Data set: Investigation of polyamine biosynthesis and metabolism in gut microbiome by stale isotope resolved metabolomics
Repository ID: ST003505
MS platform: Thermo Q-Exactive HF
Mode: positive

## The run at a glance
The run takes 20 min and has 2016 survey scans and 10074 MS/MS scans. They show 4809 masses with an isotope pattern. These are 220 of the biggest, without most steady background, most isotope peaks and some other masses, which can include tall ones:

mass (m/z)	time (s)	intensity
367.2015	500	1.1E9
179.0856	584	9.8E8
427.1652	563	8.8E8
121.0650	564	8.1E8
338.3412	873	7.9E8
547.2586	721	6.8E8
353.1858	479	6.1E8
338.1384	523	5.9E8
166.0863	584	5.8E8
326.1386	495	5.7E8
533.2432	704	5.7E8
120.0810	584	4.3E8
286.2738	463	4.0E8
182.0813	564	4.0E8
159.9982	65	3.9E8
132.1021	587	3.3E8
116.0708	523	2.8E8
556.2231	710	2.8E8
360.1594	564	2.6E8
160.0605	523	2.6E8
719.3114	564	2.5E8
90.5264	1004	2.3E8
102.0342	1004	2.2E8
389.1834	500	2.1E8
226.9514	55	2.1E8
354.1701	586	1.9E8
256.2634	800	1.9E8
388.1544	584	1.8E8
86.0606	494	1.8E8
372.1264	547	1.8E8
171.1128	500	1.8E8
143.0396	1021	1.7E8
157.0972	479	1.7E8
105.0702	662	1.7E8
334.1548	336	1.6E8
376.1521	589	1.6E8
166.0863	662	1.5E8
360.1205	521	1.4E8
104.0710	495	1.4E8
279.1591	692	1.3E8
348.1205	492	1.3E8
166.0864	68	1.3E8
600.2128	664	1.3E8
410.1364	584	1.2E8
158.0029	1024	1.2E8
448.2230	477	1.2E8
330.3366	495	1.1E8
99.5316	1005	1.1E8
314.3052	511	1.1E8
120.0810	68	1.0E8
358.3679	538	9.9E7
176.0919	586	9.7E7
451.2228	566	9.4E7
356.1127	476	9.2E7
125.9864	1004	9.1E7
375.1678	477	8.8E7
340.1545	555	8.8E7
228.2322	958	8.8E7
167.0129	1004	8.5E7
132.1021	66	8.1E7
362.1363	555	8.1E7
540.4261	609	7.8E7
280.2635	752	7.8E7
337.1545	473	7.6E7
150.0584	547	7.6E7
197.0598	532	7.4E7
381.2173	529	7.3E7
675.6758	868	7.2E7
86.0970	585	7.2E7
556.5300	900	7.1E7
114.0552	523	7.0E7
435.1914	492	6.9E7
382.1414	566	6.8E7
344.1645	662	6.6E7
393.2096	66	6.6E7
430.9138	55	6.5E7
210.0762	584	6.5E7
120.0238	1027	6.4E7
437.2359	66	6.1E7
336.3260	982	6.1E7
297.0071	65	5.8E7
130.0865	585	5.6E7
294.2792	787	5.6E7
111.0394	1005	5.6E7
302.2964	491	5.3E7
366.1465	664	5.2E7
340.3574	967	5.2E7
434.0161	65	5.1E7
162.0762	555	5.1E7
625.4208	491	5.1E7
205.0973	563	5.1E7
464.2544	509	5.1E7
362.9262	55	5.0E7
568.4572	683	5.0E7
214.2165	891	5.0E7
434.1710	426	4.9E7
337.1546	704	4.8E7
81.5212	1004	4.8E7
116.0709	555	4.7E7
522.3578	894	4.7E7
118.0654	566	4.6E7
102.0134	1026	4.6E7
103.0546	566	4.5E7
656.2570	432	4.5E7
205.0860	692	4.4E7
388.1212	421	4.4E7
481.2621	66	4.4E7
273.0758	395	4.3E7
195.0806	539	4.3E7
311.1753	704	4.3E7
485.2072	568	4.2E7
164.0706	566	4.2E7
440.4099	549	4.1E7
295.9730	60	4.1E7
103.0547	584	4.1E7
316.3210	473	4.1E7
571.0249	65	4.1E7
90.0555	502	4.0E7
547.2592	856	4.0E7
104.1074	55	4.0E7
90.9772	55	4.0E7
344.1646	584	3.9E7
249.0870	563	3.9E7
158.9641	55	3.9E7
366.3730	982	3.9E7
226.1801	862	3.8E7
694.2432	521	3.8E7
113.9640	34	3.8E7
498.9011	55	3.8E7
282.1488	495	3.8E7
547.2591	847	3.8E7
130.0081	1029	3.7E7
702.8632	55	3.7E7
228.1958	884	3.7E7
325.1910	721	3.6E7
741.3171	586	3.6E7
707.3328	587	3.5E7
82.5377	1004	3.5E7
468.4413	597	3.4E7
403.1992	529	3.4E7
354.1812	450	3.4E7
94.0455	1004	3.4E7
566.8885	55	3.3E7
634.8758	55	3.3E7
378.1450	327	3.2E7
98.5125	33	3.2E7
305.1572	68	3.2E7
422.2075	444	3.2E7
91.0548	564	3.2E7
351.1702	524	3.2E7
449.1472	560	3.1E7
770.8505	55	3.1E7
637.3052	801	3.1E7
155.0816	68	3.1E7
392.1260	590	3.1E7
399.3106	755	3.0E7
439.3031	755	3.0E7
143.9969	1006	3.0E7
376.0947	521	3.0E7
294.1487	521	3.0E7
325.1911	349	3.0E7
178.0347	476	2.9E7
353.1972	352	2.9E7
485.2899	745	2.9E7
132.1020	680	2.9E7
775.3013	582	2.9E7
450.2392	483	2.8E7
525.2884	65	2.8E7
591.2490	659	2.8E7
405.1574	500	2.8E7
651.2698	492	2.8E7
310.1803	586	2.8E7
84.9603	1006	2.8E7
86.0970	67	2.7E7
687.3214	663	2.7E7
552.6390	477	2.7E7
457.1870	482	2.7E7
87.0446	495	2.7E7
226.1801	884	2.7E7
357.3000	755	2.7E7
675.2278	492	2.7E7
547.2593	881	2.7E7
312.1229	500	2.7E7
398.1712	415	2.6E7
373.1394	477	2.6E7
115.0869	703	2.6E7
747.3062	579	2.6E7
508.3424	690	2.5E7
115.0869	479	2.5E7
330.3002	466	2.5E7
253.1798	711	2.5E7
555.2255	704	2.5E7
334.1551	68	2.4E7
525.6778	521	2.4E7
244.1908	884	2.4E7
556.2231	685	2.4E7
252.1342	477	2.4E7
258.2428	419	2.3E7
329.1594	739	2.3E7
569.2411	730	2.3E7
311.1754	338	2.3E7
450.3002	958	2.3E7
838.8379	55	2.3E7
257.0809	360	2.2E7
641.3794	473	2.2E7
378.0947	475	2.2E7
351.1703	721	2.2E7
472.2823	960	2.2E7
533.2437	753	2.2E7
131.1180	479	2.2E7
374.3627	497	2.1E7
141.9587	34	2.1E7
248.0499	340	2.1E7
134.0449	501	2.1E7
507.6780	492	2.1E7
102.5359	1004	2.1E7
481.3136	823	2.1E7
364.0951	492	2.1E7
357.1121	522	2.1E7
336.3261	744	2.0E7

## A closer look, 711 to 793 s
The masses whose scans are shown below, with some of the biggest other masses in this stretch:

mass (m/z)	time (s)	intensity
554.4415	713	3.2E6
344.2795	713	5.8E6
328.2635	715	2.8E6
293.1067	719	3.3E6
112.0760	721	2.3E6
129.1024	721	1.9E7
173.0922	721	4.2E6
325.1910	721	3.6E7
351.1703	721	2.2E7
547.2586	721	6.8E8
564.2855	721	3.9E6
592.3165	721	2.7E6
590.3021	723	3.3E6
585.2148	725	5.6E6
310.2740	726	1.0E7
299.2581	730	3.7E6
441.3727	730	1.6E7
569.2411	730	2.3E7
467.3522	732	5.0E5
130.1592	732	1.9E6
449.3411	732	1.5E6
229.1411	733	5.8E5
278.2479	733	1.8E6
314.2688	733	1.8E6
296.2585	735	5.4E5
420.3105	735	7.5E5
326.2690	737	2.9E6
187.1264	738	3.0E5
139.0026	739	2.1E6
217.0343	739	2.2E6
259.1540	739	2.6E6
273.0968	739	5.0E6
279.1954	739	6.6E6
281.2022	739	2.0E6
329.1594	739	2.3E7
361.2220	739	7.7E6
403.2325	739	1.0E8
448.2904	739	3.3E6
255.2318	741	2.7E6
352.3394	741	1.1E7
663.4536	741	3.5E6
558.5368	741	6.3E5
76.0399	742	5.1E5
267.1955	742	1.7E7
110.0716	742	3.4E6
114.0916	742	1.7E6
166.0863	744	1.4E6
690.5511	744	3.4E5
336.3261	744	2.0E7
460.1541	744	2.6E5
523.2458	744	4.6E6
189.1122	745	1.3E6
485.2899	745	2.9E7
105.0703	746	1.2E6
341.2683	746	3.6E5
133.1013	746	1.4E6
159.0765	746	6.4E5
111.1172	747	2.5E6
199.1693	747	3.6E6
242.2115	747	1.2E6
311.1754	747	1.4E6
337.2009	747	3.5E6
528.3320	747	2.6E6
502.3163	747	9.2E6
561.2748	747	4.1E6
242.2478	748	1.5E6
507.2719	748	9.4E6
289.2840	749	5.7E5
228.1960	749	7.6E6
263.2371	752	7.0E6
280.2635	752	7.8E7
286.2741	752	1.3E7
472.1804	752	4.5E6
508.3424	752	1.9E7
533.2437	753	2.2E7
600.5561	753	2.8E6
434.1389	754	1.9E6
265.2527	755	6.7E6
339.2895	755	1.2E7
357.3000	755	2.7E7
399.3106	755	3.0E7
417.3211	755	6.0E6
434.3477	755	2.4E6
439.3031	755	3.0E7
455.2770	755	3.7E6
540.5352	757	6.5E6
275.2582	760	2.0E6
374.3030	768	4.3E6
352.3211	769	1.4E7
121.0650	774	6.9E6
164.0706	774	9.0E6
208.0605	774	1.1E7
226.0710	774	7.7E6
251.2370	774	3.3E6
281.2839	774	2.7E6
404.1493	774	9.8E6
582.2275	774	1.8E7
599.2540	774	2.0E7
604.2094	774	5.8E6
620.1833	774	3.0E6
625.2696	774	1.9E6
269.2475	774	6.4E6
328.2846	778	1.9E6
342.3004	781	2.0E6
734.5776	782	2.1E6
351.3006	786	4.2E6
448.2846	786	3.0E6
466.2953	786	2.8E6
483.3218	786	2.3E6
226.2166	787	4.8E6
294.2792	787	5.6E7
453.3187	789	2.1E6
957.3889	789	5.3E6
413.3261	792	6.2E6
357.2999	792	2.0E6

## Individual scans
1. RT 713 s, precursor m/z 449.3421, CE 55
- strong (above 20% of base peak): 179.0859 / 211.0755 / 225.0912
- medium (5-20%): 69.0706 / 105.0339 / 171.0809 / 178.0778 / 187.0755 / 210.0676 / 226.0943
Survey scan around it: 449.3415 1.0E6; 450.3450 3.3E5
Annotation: Best ion formula, uncertain: C31H45O2+. Estimated probability 0.70.
Possible structures (probability): CC(=CCC1=C(C)C(=O)c2ccccc2C1=O)CCC=C(C)CCCC(C)CCCC(C)C as [M+H]+ 21%; CC1=C(C=CC(C)(O)CCCC(C)CCCC(C)CCCC(C)C)C(=O)c2ccccc2C1=O as [M+H-H2O]+ 7%; not listed 72%
Assigned peaks: 69.0706 C5H9+; 105.0339 C7H5O+; 171.0809 C12H11O+; 178.0778 C14H10+•; 179.0859 C14H11+; 187.0755 C12H11O2+; 211.0755 C14H11O2+; 225.0912 C15H13O2+

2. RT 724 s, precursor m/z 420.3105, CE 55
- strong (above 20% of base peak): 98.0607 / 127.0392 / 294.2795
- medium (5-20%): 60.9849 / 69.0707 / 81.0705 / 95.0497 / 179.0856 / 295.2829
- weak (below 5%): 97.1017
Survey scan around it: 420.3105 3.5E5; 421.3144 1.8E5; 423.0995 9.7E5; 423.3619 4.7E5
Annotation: Fragments with one fitting formula: 127.0392 C6H7O3+, 98.0607 C5H8NO+, 95.0497 C6H7O+, 81.0705 C6H9+, 69.0707 C5H9+.

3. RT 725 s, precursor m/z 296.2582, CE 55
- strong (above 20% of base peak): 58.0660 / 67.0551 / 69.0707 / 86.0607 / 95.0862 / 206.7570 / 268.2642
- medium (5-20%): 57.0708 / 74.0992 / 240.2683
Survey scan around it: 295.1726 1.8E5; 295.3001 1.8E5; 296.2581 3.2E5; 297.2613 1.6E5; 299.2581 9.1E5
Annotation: Precursor loses CO to 268.2642. Fragments with one fitting formula: 95.0862 C7H11+, 86.0607 C4H8NO+.

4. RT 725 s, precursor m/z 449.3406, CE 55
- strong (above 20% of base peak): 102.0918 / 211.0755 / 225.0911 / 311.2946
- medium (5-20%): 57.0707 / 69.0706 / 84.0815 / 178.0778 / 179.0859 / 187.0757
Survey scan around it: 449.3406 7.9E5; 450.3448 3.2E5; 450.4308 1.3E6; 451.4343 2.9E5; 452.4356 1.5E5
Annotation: Fragments with one fitting formula: 102.0918 C5H12NO+, 84.0815 C5H10N+, 69.0706 C5H9+.

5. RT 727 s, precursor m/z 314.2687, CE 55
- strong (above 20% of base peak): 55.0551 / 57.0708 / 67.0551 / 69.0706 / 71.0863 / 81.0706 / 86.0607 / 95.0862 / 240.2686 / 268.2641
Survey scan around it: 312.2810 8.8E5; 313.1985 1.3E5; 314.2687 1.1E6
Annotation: The ion is C18H36NO3+. Estimated probability 0.99.
Assigned peaks: 55.0551 C4H7+; 57.0708 C4H9+; 67.0551 C5H7+; 69.0706 C5H9+; 71.0863 C5H11+; 81.0706 C6H9+; 86.0607 C4H8NO+; 95.0862 C7H11+; 268.2641 C17H34NO+ (CH2O2 lost)

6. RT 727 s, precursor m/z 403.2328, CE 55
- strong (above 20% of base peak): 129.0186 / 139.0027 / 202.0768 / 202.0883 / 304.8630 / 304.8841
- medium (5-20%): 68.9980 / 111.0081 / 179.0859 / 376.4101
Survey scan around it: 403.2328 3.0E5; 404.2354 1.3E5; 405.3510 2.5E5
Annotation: The ion is C20H35O8+. Estimated probability 0.93.
Assigned peaks: 68.9980 C3HO2+; 111.0081 C5H3O3+; 129.0186 C5H5O4+; 179.0859 C14H11+

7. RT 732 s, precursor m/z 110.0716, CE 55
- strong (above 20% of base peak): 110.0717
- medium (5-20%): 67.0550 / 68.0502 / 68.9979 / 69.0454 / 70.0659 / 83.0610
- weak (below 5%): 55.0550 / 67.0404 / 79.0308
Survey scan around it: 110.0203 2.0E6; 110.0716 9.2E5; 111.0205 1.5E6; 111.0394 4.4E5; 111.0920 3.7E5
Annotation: The ion is C5H8N3+. Estimated probability 1.00.
Assigned peaks: 55.0550 C4H7+ (CHN3 lost); 68.0502 C4H6N+ (CH2N2 lost); 69.0454 C3H5N2+ (C2H3N lost); 70.0659 C4H8N+ (CN2 lost); 83.0610 C4H7N2+ (HCN lost); 110.0717 C5H8N3+ precursor

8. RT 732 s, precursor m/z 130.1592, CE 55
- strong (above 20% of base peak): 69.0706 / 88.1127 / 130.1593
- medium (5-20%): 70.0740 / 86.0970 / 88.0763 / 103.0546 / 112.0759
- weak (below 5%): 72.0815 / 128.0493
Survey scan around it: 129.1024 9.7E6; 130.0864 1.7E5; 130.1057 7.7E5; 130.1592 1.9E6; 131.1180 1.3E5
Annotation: The ion is C8H20N+. Estimated probability 1.00.
Assigned peaks: 69.0706 C5H9+; 72.0815 C4H10N+ (C4H10 lost); 86.0970 C5H12N+ (C3H8 lost); 88.1127 C5H14N+ (C3H6 lost); 130.1593 C8H20N+ precursor

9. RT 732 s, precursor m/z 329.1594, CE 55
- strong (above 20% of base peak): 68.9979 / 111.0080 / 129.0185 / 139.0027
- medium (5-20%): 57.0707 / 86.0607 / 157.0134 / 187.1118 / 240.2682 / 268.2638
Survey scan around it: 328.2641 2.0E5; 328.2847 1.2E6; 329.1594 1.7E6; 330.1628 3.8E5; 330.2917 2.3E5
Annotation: The ion is C16H25O7+. Estimated probability 0.99.
Possible structures for C16H26O8 [M+H-H2O]+ (probability): CCCCCCCCOC(=O)CC(O)(CC(=O)OC(C)=O)C(=O)O 10%; CCCCOC(=O)CC(O)(CC(=O)OCCCC)C(=O)OC(C)=O 9%; CCCCOC(=O)CC(O)(CC(=O)OC(C)=O)C(=O)OCCCC 9%; 3-acetyloxycarbonyl-3-hydroxy-5-octoxy-5-oxopentanoic acid, CCCCCCCCOC(=O)CC(O)(CC(=O)O)C(=O)OC(C)=O 5%; CCCCC(CC)COC(=O)CC(O)(CC(=O)OC(C)=O)C(=O)O 5%; not listed 62%
Assigned peaks: 57.0707 C4H9+; 68.9979 C3HO2+; 111.0080 C5H3O3+; 129.0185 C5H5O4+; 157.0134 C6H5O5+; 187.1118 C13H15O+

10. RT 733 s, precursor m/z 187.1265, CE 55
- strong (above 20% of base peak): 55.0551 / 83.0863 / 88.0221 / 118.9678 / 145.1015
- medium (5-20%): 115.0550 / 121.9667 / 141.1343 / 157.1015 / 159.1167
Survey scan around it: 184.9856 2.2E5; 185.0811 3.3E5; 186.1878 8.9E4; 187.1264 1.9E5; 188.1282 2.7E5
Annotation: Fragments with one fitting formula: 83.0863 C6H11+.

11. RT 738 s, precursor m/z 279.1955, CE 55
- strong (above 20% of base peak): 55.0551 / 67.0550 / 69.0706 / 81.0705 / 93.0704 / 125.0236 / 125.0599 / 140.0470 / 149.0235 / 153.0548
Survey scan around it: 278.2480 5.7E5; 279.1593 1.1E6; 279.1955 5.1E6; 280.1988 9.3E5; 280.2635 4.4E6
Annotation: Tentatively 4-methoxy-6-undec-10-enylpyran-2-one, C=CCCCCCCCCCc1cc(OC)cc(=O)o1 or a related isomer (C17H26O3, [M+H]+). Estimated probability 0.56.
Assigned peaks: 55.0551 C4H7+; 67.0550 C5H7+; 69.0706 C5H9+; 81.0705 C6H9+; 93.0704 C7H9+; 125.0236 C6H5O3+; 125.0599 C7H9O2+; 140.0470 C7H8O3+•; 153.0548 C8H9O3+

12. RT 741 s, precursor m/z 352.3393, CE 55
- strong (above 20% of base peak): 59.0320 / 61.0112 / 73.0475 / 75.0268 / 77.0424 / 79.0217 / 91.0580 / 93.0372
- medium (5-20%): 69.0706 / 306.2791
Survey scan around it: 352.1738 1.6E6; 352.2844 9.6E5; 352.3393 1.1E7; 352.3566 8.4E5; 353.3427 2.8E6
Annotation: Fragments with one fitting formula: 69.0706 C5H9+.

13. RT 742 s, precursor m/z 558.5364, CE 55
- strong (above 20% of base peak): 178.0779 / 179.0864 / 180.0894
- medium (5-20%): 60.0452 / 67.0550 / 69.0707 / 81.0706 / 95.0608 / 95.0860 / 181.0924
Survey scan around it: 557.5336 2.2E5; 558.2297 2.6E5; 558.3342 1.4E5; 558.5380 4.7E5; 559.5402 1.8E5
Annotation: Fragments with one fitting formula: 95.0860 C7H11+, 95.0608 C5H7N2+, 81.0706 C6H9+, 69.0707 C5H9+, 67.0550 C5H7+.

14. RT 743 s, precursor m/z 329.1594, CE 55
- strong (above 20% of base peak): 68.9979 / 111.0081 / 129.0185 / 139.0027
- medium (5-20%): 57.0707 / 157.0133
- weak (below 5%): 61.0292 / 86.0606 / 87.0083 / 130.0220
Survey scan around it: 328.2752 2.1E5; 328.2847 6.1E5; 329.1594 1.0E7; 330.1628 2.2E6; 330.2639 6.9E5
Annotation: The ion is C16H25O7+. Estimated probability 0.99.
Possible structures for C16H26O8 [M+H-H2O]+ (probability): CCCCCCCCOC(=O)CC(O)(CC(=O)OC(C)=O)C(=O)O 10%; CCCCOC(=O)CC(O)(CC(=O)OCCCC)C(=O)OC(C)=O 9%; CCCCOC(=O)CC(O)(CC(=O)OC(C)=O)C(=O)OCCCC 9%; 3-acetyloxycarbonyl-3-hydroxy-5-octoxy-5-oxopentanoic acid, CCCCCCCCOC(=O)CC(O)(CC(=O)O)C(=O)OC(C)=O 5%; CCCCC(CC)COC(=O)CC(O)(CC(=O)OC(C)=O)C(=O)O 5%; not listed 62%
Assigned peaks: 57.0707 C4H9+; 61.0292 C2H5O2+; 68.9979 C3HO2+; 87.0083 C3H3O3+; 111.0081 C5H3O3+; 129.0185 C5H5O4+; 157.0133 C6H5O5+

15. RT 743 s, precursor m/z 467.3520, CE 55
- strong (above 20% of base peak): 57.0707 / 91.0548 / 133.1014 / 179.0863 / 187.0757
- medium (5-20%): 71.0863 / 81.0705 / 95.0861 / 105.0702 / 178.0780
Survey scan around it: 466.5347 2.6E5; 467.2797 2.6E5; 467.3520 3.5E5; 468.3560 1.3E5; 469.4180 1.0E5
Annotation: Best ion formula, uncertain: C31H47O3+. Estimated probability 0.83.
Assigned peaks: 57.0707 C4H9+; 71.0863 C5H11+; 81.0705 C6H9+; 91.0548 C7H7+; 95.0861 C7H11+; 105.0702 C8H9+; 133.1014 C10H13+; 178.0780 C14H10+•; 179.0863 C14H11+; 187.0757 C12H11O2+

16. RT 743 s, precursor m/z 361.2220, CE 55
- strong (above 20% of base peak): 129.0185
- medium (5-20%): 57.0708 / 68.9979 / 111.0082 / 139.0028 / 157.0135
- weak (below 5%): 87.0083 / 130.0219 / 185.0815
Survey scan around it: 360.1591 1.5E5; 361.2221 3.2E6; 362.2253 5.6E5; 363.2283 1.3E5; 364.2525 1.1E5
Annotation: Putatively Tributyl citrate (C18H32O7, [M+H]+): C(=O)(CC(O)(CC(=O)OCCCC)C(=O)OCCCC)OCCCC.
Assigned peaks: 57.0708 C4H9+ from *CCCC; 68.9979 C3HO2+; 87.0083 C3H3O3+; 111.0082 C5H3O3+; 129.0185 C5H5O4+; 157.0135 C6H5O5+; 185.0815 C9H13O4+

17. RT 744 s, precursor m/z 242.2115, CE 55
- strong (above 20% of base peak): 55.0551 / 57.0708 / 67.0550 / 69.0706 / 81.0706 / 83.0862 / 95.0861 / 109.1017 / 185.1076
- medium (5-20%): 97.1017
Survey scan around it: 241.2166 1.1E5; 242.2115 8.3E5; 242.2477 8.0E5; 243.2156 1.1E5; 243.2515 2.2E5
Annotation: The ion is C14H28NO2+. Estimated probability 0.99.
Assigned peaks: 55.0551 C4H7+; 57.0708 C4H9+; 67.0550 C5H7+; 69.0706 C5H9+; 81.0706 C6H9+; 83.0862 C6H11+; 95.0861 C7H11+; 97.1017 C7H13+; 109.1017 C8H13+

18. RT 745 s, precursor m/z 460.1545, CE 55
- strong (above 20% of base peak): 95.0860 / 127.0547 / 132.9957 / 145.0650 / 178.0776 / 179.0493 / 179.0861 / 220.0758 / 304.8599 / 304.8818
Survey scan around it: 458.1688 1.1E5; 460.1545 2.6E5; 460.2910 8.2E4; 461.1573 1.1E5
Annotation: Fragments with one fitting formula: 145.0650 C10H9O+, 127.0547 C10H7+, 95.0860 C7H11+. Ranked ion formulas (unconfirmed): C22H26N3O6S+ 0.11.

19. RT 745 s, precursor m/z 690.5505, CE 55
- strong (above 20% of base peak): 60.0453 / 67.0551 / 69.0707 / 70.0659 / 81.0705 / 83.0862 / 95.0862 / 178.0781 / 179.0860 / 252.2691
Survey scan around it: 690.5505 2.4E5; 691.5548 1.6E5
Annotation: Fragments with one fitting formula: 95.0862 C7H11+, 83.0862 C6H11+, 81.0705 C6H9+, 70.0659 C4H8N+, 69.0707 C5H9+, 67.0551 C5H7+. Possible markers: 70.0659 (proline immonium). Ranked ion formulas (unconfirmed): C38H76NO9+ 0.39.

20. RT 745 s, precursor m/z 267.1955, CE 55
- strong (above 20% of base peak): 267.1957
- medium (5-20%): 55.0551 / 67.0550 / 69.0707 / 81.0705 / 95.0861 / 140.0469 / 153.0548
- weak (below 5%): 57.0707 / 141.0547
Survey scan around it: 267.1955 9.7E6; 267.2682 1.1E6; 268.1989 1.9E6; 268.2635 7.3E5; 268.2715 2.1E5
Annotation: Likely formula C16H26O3 ([M+H]+, ion C16H27O3+). Estimated probability 0.99.
Assigned peaks: 55.0551 C4H7+; 57.0707 C4H9+; 67.0550 C5H7+; 69.0707 C5H9+; 81.0705 C6H9+; 95.0861 C7H11+; 140.0469 C7H8O3+•; 141.0547 C7H9O3+; 153.0548 C8H9O3+; 267.1957 C16H27O3+ precursor

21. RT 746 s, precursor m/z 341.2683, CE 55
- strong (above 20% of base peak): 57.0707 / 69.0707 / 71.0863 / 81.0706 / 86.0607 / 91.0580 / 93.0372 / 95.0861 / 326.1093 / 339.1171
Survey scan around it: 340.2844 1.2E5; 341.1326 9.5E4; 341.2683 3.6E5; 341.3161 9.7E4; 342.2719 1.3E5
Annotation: Best ion formula, uncertain: C20H37O4+.

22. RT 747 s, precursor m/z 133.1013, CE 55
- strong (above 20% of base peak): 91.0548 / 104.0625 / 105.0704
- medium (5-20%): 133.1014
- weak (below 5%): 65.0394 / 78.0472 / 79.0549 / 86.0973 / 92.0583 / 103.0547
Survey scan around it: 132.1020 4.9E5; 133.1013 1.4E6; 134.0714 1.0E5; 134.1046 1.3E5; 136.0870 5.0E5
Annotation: The ion is C10H13+. Estimated probability 0.99.
Assigned peaks: 91.0548 C7H7+ (C3H6 lost); 104.0625 C8H8+•; 105.0704 C8H9+ (C2H4 lost); 133.1014 C10H13+ precursor

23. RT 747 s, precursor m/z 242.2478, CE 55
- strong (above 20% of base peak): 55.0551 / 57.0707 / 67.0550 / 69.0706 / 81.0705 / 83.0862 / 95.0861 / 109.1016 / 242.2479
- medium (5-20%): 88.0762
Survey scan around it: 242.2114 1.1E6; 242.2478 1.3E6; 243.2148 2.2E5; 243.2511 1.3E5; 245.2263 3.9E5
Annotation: Likely formula C15H31NO ([M+H]+, ion C15H32NO+). Estimated probability 0.94.
Assigned peaks: 55.0551 C4H7+; 57.0707 C4H9+; 67.0550 C5H7+; 69.0706 C5H9+; 81.0705 C6H9+; 83.0862 C6H11+; 88.0762 C4H10NO+; 95.0861 C7H11+; 109.1016 C8H13+; 242.2479 C15H32NO+ precursor

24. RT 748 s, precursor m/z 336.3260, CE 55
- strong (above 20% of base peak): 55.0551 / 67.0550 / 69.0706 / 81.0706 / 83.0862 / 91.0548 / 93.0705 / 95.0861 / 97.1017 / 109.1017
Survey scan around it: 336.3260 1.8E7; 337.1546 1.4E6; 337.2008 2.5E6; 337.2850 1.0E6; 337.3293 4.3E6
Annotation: A weak lead: FA 22:2 amide, C22H41NO, [M+H]+. Estimated probability 0.89.
Assigned peaks: 55.0551 C4H7+; 67.0550 C5H7+; 69.0706 C5H9+; 81.0706 C6H9+; 83.0862 C6H11+; 91.0548 C7H7+; 93.0705 C7H9+; 95.0861 C7H11+; 97.1017 C7H13+; 109.1017 C8H13+

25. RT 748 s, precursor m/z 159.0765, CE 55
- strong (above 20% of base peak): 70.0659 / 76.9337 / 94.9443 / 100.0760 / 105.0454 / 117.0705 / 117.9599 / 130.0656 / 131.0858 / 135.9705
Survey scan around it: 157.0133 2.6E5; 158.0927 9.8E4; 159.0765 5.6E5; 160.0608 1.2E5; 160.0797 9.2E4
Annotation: Best ion formula, uncertain: C6H11N2O3+.

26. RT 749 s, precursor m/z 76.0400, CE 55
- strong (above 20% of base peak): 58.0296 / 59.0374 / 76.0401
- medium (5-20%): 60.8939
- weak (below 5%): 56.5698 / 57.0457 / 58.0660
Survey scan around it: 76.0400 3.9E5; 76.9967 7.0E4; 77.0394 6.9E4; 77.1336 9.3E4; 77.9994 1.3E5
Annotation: Best ion formula, uncertain: C2H6NO2+. Estimated probability 0.67.
Possible structures for C2H5NO2 [M+H]+ (probability): N,N-dihydroxyethenamine, C=CN(O)O 11%; Glycine, NCC(=O)O 8%; Nitroethane, CC[N+](=O)[O-] 6%; 2-hydroxyacetamide, NC(=O)CO 5%; Acetohydroxamic acid, CC(=O)NO 4%; not listed 66%
Assigned peaks: 58.0296 C2H4NO+ (H2O lost); 76.0401 C2H6NO2+ precursor

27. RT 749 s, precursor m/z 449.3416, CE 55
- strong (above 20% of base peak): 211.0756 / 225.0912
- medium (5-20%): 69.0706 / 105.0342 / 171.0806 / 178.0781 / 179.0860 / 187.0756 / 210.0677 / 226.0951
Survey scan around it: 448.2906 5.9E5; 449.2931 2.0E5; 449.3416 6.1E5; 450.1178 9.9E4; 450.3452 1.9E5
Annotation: Best ion formula, uncertain: C31H45O2+. Estimated probability 0.70.
Possible structures (probability): CC(=CCC1=C(C)C(=O)c2ccccc2C1=O)CCC=C(C)CCCC(C)CCCC(C)C as [M+H]+ 21%; CC1=C(C=CC(C)(O)CCCC(C)CCCC(C)CCCC(C)C)C(=O)c2ccccc2C1=O as [M+H-H2O]+ 7%; not listed 72%
Assigned peaks: 69.0706 C5H9+; 105.0342 C7H5O+; 171.0806 C12H11O+; 179.0860 C14H11+; 187.0756 C12H11O2+; 211.0756 C14H11O2+; 225.0912 C15H13O2+

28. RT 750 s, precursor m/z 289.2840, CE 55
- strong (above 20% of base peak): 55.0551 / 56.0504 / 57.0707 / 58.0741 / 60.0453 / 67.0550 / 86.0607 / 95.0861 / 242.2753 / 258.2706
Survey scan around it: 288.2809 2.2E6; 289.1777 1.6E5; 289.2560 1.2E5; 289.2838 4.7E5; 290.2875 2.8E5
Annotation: Fragments with one fitting formula: 86.0607 C4H8NO+, 67.0550 C5H7+.

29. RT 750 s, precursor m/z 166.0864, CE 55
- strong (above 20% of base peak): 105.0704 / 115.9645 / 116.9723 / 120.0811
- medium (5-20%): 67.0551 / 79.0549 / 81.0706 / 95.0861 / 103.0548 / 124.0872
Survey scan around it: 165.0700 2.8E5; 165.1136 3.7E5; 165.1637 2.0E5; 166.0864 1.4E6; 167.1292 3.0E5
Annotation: Likely formula C9H11NO2 ([M+H]+, ion C9H12NO2+). Estimated probability 0.77.
Assigned peaks: 67.0551 C5H7+ (C4H5NO2 lost); 79.0549 C6H7+ (C3H5NO2 lost); 81.0706 C6H9+ (C3H3NO2 lost); 95.0861 C7H11+ (C2HNO2 lost); 103.0548 C8H7+ (CH5NO2 lost); 105.0704 C8H9+ (CH3NO2 lost); 120.0811 C8H10N+ (CH2O2 lost)

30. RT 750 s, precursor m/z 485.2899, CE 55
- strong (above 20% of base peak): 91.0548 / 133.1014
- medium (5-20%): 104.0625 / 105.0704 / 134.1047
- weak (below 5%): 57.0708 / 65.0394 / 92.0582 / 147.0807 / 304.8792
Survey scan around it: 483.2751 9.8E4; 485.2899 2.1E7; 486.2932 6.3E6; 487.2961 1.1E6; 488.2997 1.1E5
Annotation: C29H40O6, [M+H]+: CCCc1ccc(C2OC(C(O)CO)C3OC(c4ccc(CCC)cc4)OC(CCC)C3O2)cc1 or an isomer (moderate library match).
Assigned peaks: 91.0548 C7H7+; 105.0704 C8H9+; 133.1014 C10H13+; 147.0807 C10H11O+

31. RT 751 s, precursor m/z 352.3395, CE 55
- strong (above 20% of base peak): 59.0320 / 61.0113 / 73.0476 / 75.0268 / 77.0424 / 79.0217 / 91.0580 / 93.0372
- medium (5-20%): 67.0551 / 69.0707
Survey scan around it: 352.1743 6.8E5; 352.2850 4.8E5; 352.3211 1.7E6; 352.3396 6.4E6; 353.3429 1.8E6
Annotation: Fragments with one fitting formula: 69.0707 C5H9+, 67.0551 C5H7+.

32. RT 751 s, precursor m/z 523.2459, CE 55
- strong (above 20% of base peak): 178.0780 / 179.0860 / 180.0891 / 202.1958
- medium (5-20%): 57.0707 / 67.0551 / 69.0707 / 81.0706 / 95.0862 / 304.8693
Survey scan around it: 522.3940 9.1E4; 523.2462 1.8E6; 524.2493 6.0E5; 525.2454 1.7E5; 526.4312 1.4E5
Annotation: Comes out with scan 30, and together they fit one molecule, C29H40O6, as [M+H]+ there and [M+K]+ here. Tentatively CCCc1ccc(C2OC(C(O)CO)C3OC(c4ccc(CCC)cc4)OC(CCC)C3O2)cc1 (C29H40O6, [M+K]+). Another ion of the same compound would help confirm this. Estimated probability 0.56.
Assigned peaks: 57.0707 C4H9+; 67.0551 C5H7+; 69.0707 C5H9+; 81.0706 C6H9+; 95.0862 C7H11+; 178.0780 C14H10+•; 179.0860 C14H11+

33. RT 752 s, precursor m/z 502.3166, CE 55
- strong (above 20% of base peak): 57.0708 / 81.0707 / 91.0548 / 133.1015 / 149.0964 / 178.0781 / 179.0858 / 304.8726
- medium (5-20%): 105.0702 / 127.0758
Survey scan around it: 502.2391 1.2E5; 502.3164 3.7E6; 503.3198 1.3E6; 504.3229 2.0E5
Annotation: Appears at about the same time as scan 30, and the two masses fit one molecule, C29H40O6, as [M+H]+ there and [M+NH4]+ here. Tentatively CCCc1ccc(C2OC(C(O)CO)C3OC(c4ccc(CCC)cc4)OC(CCC)C3O2)cc1 (C29H40O6, [M+NH4]+). Estimated probability 0.59.
Possible structures for C29H40O6 [M+NH4]+ (probability): CCCc1ccc(C2OC(C(O)CO)C3OC(c4ccc(CCC)cc4)OC(CCC)C3O2)cc1 59%; not listed 41%
Assigned peaks: 57.0708 C4H9+; 81.0707 C6H9+; 91.0548 C7H7+; 105.0702 C8H9+; 127.0758 C7H11O2+; 133.1015 C10H13+; 149.0964 C10H13O+; 178.0781 C14H10+•; 179.0858 C14H11+

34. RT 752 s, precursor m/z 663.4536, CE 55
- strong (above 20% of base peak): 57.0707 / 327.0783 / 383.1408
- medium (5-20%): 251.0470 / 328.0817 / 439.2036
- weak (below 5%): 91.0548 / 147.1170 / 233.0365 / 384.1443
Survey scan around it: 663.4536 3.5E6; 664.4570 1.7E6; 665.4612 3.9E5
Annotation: Likely formula C42H63O4P ([M+H]+, ion C42H64O4P+).

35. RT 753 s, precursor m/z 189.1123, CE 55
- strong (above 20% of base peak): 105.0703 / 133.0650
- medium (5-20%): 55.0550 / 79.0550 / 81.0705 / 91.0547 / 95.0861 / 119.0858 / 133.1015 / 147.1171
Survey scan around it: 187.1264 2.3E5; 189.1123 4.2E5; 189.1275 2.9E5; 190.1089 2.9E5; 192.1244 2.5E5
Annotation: The ion is C9H17O4+.

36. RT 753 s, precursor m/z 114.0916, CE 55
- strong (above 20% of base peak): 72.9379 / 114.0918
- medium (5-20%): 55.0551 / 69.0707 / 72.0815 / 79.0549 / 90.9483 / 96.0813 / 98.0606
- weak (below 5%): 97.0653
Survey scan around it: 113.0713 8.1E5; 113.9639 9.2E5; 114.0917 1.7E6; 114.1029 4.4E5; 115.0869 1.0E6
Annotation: Likely formula C6H11NO ([M+H]+, ion C6H12NO+). Estimated probability 0.75.
Possible structures (probability): Caprolactam, OC1=NCCCCC1 as [M+H]+ 12%; Aminocaproic acid, NCCCCCC(=O)O as [M+H-H2O]+ 4%; Leucine, CC(C)CC(N)C(=O)O as [M+H-H2O]+ 4%; 3-iminohexan-2-one, CCCC(=N)C(C)=O as [M+H]+ 3%; not listed 77%
Assigned peaks: 55.0551 C4H7+ (C2H5NO lost); 69.0707 C5H9+ (CH3NO lost); 72.0815 C4H10N+ (C2H2O lost); 79.0549 C6H7+ (H2O + NH3 lost); 96.0813 C6H10N+ (H2O lost); 97.0653 C6H9O+ (NH3 lost); 98.0606 C5H8NO+ (CH4 lost); 114.0918 C6H12NO+ precursor

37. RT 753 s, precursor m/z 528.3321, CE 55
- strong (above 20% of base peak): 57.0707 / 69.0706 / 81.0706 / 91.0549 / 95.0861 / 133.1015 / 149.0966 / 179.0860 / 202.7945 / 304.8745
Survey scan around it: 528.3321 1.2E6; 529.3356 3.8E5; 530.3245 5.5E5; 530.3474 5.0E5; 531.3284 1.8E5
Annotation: Ranked ion formulas (unconfirmed): C31H46NO6+ 0.68. Assuming C31H46NO6+: assigned ions: 179.0860 C14H11+, 149.0966 C10H13O+, 133.1015 C10H13+, 95.0861 C7H11+, 91.0549 C7H7+, 81.0706 C6H9+, 69.0706 C5H9+, 57.0707 C4H9+.

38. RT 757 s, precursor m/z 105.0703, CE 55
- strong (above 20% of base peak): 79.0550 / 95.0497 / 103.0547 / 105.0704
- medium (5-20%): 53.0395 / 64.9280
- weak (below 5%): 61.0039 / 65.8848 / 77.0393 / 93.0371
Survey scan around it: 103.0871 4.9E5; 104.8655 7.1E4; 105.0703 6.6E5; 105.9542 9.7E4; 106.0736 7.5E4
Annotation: The ion is C8H9+. Possibly formed in the source.

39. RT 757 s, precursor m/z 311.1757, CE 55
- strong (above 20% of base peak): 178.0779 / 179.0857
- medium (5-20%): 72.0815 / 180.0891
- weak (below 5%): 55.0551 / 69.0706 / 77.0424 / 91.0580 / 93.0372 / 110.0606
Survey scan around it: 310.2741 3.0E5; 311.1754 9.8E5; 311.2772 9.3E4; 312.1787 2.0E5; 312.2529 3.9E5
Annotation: Tentatively NCCCCNC(=O)OCC1c2ccccc2-c2ccccc21 or a related isomer (C19H22N2O2, [M+H]+). Estimated probability 0.52.
Possible structures for C19H22N2O2 [M+H]+ (probability): NCCCCNC(=O)OCC1c2ccccc2-c2ccccc21 46%; not listed 54%
Assigned peaks: 72.0815 C4H10N+; 178.0779 C14H10+•; 179.0857 C14H11+

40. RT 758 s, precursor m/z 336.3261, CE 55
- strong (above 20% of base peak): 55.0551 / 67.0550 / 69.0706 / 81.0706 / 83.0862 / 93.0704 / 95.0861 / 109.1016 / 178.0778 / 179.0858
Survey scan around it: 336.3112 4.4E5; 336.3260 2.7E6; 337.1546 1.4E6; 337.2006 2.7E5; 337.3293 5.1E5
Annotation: A weak lead: FA 22:2 amide, C22H41NO, [M+H]+. Estimated probability 0.87.
Assigned peaks: 55.0551 C4H7+; 67.0550 C5H7+; 69.0706 C5H9+; 81.0706 C6H9+; 83.0862 C6H11+; 93.0704 C7H9+; 95.0861 C7H11+; 109.1016 C8H13+

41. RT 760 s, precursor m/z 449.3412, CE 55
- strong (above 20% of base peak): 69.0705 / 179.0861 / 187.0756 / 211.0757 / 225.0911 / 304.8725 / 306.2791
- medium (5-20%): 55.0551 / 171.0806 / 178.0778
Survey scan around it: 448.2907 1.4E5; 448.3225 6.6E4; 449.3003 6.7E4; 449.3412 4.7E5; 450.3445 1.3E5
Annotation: Best ion formula, uncertain: C31H45O2+. Estimated probability 0.70.
Possible structures (probability): CC(=CCC1=C(C)C(=O)c2ccccc2C1=O)CCC=C(C)CCCC(C)CCCC(C)C as [M+H]+ 21%; CC1=C(C=CC(C)(O)CCCC(C)CCCC(C)CCCC(C)C)C(=O)c2ccccc2C1=O as [M+H-H2O]+ 7%; not listed 72%
Assigned peaks: 55.0551 C4H7+; 69.0705 C5H9+; 171.0806 C12H11O+; 178.0778 C14H10+•; 179.0861 C14H11+; 187.0756 C12H11O2+; 211.0757 C14H11O2+

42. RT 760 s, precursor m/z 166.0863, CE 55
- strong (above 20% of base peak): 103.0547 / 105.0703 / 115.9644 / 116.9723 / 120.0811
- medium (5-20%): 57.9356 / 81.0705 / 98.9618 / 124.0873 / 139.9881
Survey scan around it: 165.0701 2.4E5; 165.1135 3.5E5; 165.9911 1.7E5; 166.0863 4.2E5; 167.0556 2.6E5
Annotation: Likely formula C9H11NO2 ([M+H]+, ion C9H12NO2+). Estimated probability 0.78.
Assigned peaks: 81.0705 C6H9+ (C3H3NO2 lost); 103.0547 C8H7+ (CH5NO2 lost); 105.0703 C8H9+ (CH3NO2 lost); 120.0811 C8H10N+ (CH2O2 lost)

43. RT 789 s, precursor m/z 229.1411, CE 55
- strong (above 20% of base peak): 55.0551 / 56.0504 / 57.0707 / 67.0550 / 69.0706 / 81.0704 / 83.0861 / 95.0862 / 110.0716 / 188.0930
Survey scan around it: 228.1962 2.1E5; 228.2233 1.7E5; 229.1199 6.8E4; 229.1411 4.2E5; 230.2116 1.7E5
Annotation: Best ion formula, uncertain: C10H22NaO4+. Estimated probability 0.51.
Assigned peaks: 55.0551 C4H7+; 57.0707 C4H9+; 67.0550 C5H7+; 69.0706 C5H9+; 81.0704 C6H9+; 83.0861 C6H11+; 95.0862 C7H11+

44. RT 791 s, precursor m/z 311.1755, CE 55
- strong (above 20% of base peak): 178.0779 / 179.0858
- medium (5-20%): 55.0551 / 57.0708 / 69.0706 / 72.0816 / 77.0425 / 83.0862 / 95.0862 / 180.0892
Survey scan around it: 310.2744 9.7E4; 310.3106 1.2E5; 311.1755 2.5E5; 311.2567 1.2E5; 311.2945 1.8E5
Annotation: Tentatively NCCCCNC(=O)OCC1c2ccccc2-c2ccccc21 or a related isomer (C19H22N2O2, [M+H]+). Estimated probability 0.51. The spectrum may be mixed.
Possible structures for C19H22N2O2 [M+H]+ (probability): NCCCCNC(=O)OCC1c2ccccc2-c2ccccc21 43%; not listed 57%
Assigned peaks: 55.0551 C4H7+; 57.0708 C4H9+; 69.0706 C5H9+; 72.0816 C4H10N+; 83.0862 C6H11+; 95.0862 C7H11+; 178.0779 C14H10+•; 179.0858 C14H11+

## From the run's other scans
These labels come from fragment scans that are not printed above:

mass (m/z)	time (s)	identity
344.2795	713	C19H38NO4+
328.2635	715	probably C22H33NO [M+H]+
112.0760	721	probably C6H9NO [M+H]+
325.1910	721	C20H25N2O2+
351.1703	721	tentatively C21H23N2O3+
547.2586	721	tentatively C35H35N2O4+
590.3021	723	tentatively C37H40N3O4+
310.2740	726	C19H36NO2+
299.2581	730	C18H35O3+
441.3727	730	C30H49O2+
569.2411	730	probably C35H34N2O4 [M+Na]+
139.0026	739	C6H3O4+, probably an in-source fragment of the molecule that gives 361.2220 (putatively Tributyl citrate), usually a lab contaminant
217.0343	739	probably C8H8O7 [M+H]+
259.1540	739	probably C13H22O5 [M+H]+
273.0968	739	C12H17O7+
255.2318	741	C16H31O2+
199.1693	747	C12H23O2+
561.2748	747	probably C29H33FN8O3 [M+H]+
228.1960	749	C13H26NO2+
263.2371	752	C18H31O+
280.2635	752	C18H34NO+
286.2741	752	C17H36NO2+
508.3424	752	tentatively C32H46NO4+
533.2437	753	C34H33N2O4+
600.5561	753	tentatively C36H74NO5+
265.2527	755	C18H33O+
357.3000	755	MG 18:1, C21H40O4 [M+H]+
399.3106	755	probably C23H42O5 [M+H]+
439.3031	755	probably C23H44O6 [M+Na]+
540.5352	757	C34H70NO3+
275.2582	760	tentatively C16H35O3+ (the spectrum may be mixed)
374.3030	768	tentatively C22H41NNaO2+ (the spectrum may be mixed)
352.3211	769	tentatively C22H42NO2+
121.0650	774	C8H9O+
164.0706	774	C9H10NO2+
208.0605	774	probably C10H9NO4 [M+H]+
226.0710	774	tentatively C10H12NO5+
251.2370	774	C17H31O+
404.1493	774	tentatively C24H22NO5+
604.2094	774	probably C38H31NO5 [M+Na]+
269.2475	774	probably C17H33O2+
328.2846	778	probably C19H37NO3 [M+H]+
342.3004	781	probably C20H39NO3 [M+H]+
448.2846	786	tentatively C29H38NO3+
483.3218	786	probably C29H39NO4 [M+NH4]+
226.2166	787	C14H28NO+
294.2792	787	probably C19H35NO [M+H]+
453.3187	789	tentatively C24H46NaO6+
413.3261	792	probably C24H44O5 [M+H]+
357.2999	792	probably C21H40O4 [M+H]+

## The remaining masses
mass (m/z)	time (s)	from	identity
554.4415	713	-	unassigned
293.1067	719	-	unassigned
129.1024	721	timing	probably [M+NH4]+ of the molecule that gives 112.0760 (C6H9NO)
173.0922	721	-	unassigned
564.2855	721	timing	probably [M+NH4]+ of the molecule that gives 547.2586 (tentatively C35H34N2O4)
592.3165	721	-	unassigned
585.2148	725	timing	probably [M+K]+ of the molecule that gives 569.2411 (C35H34N2O4)
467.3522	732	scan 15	tentatively C31H47O3+
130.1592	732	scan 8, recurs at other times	C8H20N+ (perhaps background, or a peak's tail)
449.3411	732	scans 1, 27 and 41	tentatively C31H45O2+
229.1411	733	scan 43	tentatively C10H22NaO4+
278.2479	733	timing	probably [M+H-2H2O]+ of the molecule that gives 314.2688 (C18H35NO3)
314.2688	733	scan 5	C18H36NO3+, which with 296.2585 and 278.2479 fits [M+H]+ of C18H35NO3
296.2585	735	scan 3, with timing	probably [M+H-H2O]+ of the molecule that gives 314.2688 (C18H35NO3)
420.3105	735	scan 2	unassigned
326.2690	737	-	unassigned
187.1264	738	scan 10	unassigned
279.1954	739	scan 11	tentatively 4-methoxy-6-undec-10-enylpyran-2-one or an isomer, C17H26O3 [M+H]+
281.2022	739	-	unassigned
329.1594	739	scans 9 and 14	C16H25O7+
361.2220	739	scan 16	putatively Tributyl citrate, C18H32O7 [M+H]+, usually a lab contaminant
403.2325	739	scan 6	C20H35O8+
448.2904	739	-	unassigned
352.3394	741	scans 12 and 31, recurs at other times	unassigned (perhaps background, or a peak's tail)
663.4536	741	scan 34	probably C42H63O4P [M+H]+
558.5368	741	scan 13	unassigned
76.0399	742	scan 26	tentatively C2H6NO2+
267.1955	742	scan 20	probably C16H26O3 [M+H]+
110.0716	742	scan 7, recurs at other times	C5H8N3+ (perhaps background, or a peak's tail)
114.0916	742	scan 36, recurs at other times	probably C6H11NO [M+H]+ (perhaps background, or a peak's tail)
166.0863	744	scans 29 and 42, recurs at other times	probably C9H11NO2 [M+H]+ (perhaps background, or a peak's tail)
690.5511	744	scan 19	unassigned
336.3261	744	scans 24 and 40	tentatively FA 22:2 amide, C22H41NO [M+H]+, usually a lab contaminant
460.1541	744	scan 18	unassigned
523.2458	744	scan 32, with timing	probably [M+K]+ of the molecule that gives 485.2899 (C29H40O6)
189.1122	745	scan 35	probably C9H17O4+
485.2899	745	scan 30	tentatively CCCc1ccc(C2OC(C(O)CO)C3OC(c4ccc(CCC)cc4)OC(CCC)C3O2)cc1 or an isomer, C29H40O6 [M+H]+
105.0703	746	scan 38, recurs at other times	probably C8H9+ (perhaps background, or a peak's tail)
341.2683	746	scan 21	tentatively C20H37O4+
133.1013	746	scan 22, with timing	C10H13+, probably an in-source fragment of the molecule that gives 485.2899 (C29H40O6)
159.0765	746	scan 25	tentatively C6H11N2O3+
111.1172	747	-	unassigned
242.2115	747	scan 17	C14H28NO2+
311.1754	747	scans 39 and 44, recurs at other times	tentatively NCCCCNC(=O)OCC1c2ccccc2-c2ccccc21 or an isomer, C19H22N2O2 [M+H]+ (perhaps background, or a peak's tail)
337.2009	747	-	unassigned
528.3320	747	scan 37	unassigned
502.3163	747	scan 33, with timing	probably [M+NH4]+ of the molecule that gives 485.2899 (C29H40O6)
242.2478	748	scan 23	probably C15H31NO [M+H]+
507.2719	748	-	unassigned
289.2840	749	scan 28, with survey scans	probably an isotope peak of 288.2809
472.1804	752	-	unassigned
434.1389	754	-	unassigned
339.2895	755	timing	probably [M+H-H2O]+ of the molecule that gives 357.3000 (MG 18:1)
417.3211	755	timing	probably [M+H]+ of the molecule that gives 439.3031 (C23H44O6)
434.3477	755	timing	probably [M+NH4]+ of the molecule that gives 439.3031 (C23H44O6)
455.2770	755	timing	probably [M+K]+ of the molecule that gives 439.3031 (C23H44O6)
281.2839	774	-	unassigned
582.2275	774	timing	probably [M+H]+ of the molecule that gives 604.2094 (C38H31NO5)
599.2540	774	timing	probably [M+NH4]+ of the molecule that gives 604.2094 (C38H31NO5)
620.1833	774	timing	probably [M+K]+ of the molecule that gives 604.2094 (C38H31NO5)
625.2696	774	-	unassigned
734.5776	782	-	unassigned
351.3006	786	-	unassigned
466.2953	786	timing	probably [M+H]+ of the molecule that gives 483.3218 (C29H39NO4)
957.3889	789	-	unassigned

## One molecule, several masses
- At 721 s, 2 masses probably come from one molecule, C6H9NO: 112.0760 [M+H]+ and 129.1024 [M+NH4]+.
- At 721 s, 2 masses probably come from one molecule, C35H34N2O4: 547.2586 [M+H]+ and 564.2855 [M+NH4]+.
- At 730 s, 2 masses probably come from one molecule, C35H34N2O4: 569.2411 [M+Na]+ and 585.2148 [M+K]+.
- At 733 s, 3 masses probably come from one molecule, C18H35NO3: 314.2688 [M+H]+, 296.2585 [M+H-H2O]+ and 278.2479 [M+H-2H2O]+.
- At 739 s, 2 masses probably come from one molecule, putatively Tributyl citrate (C18H32O7), usually a lab contaminant: 361.2220 [M+H]+ and 139.0026 fragment.
- At 745 s, 4 masses probably come from one molecule, tentatively CCCc1ccc(C2OC(C(O)CO)C3OC(c4ccc(CCC)cc4)OC(CCC)C3O2)cc1 or an isomer (C29H40O6): 485.2899 [M+H]+, 502.3163 [M+NH4]+, 523.2458 [M+K]+ and 133.1013 fragment.
- At 755 s, 2 masses probably come from one molecule, MG 18:1 (C21H40O4): 357.3000 [M+H]+ and 339.2895 [M+H-H2O]+.
- At 755 s, 4 masses probably come from one molecule, C23H44O6: 439.3031 [M+Na]+, 417.3211 [M+H]+, 434.3477 [M+NH4]+ and 455.2770 [M+K]+.
- At 774 s, 4 masses probably come from one molecule, C38H31NO5: 604.2094 [M+Na]+, 582.2275 [M+H]+, 599.2540 [M+NH4]+ and 620.1833 [M+K]+.
- At 786 s, 2 masses probably come from one molecule, C29H39NO4: 483.3218 [M+NH4]+ and 466.2953 [M+H]+.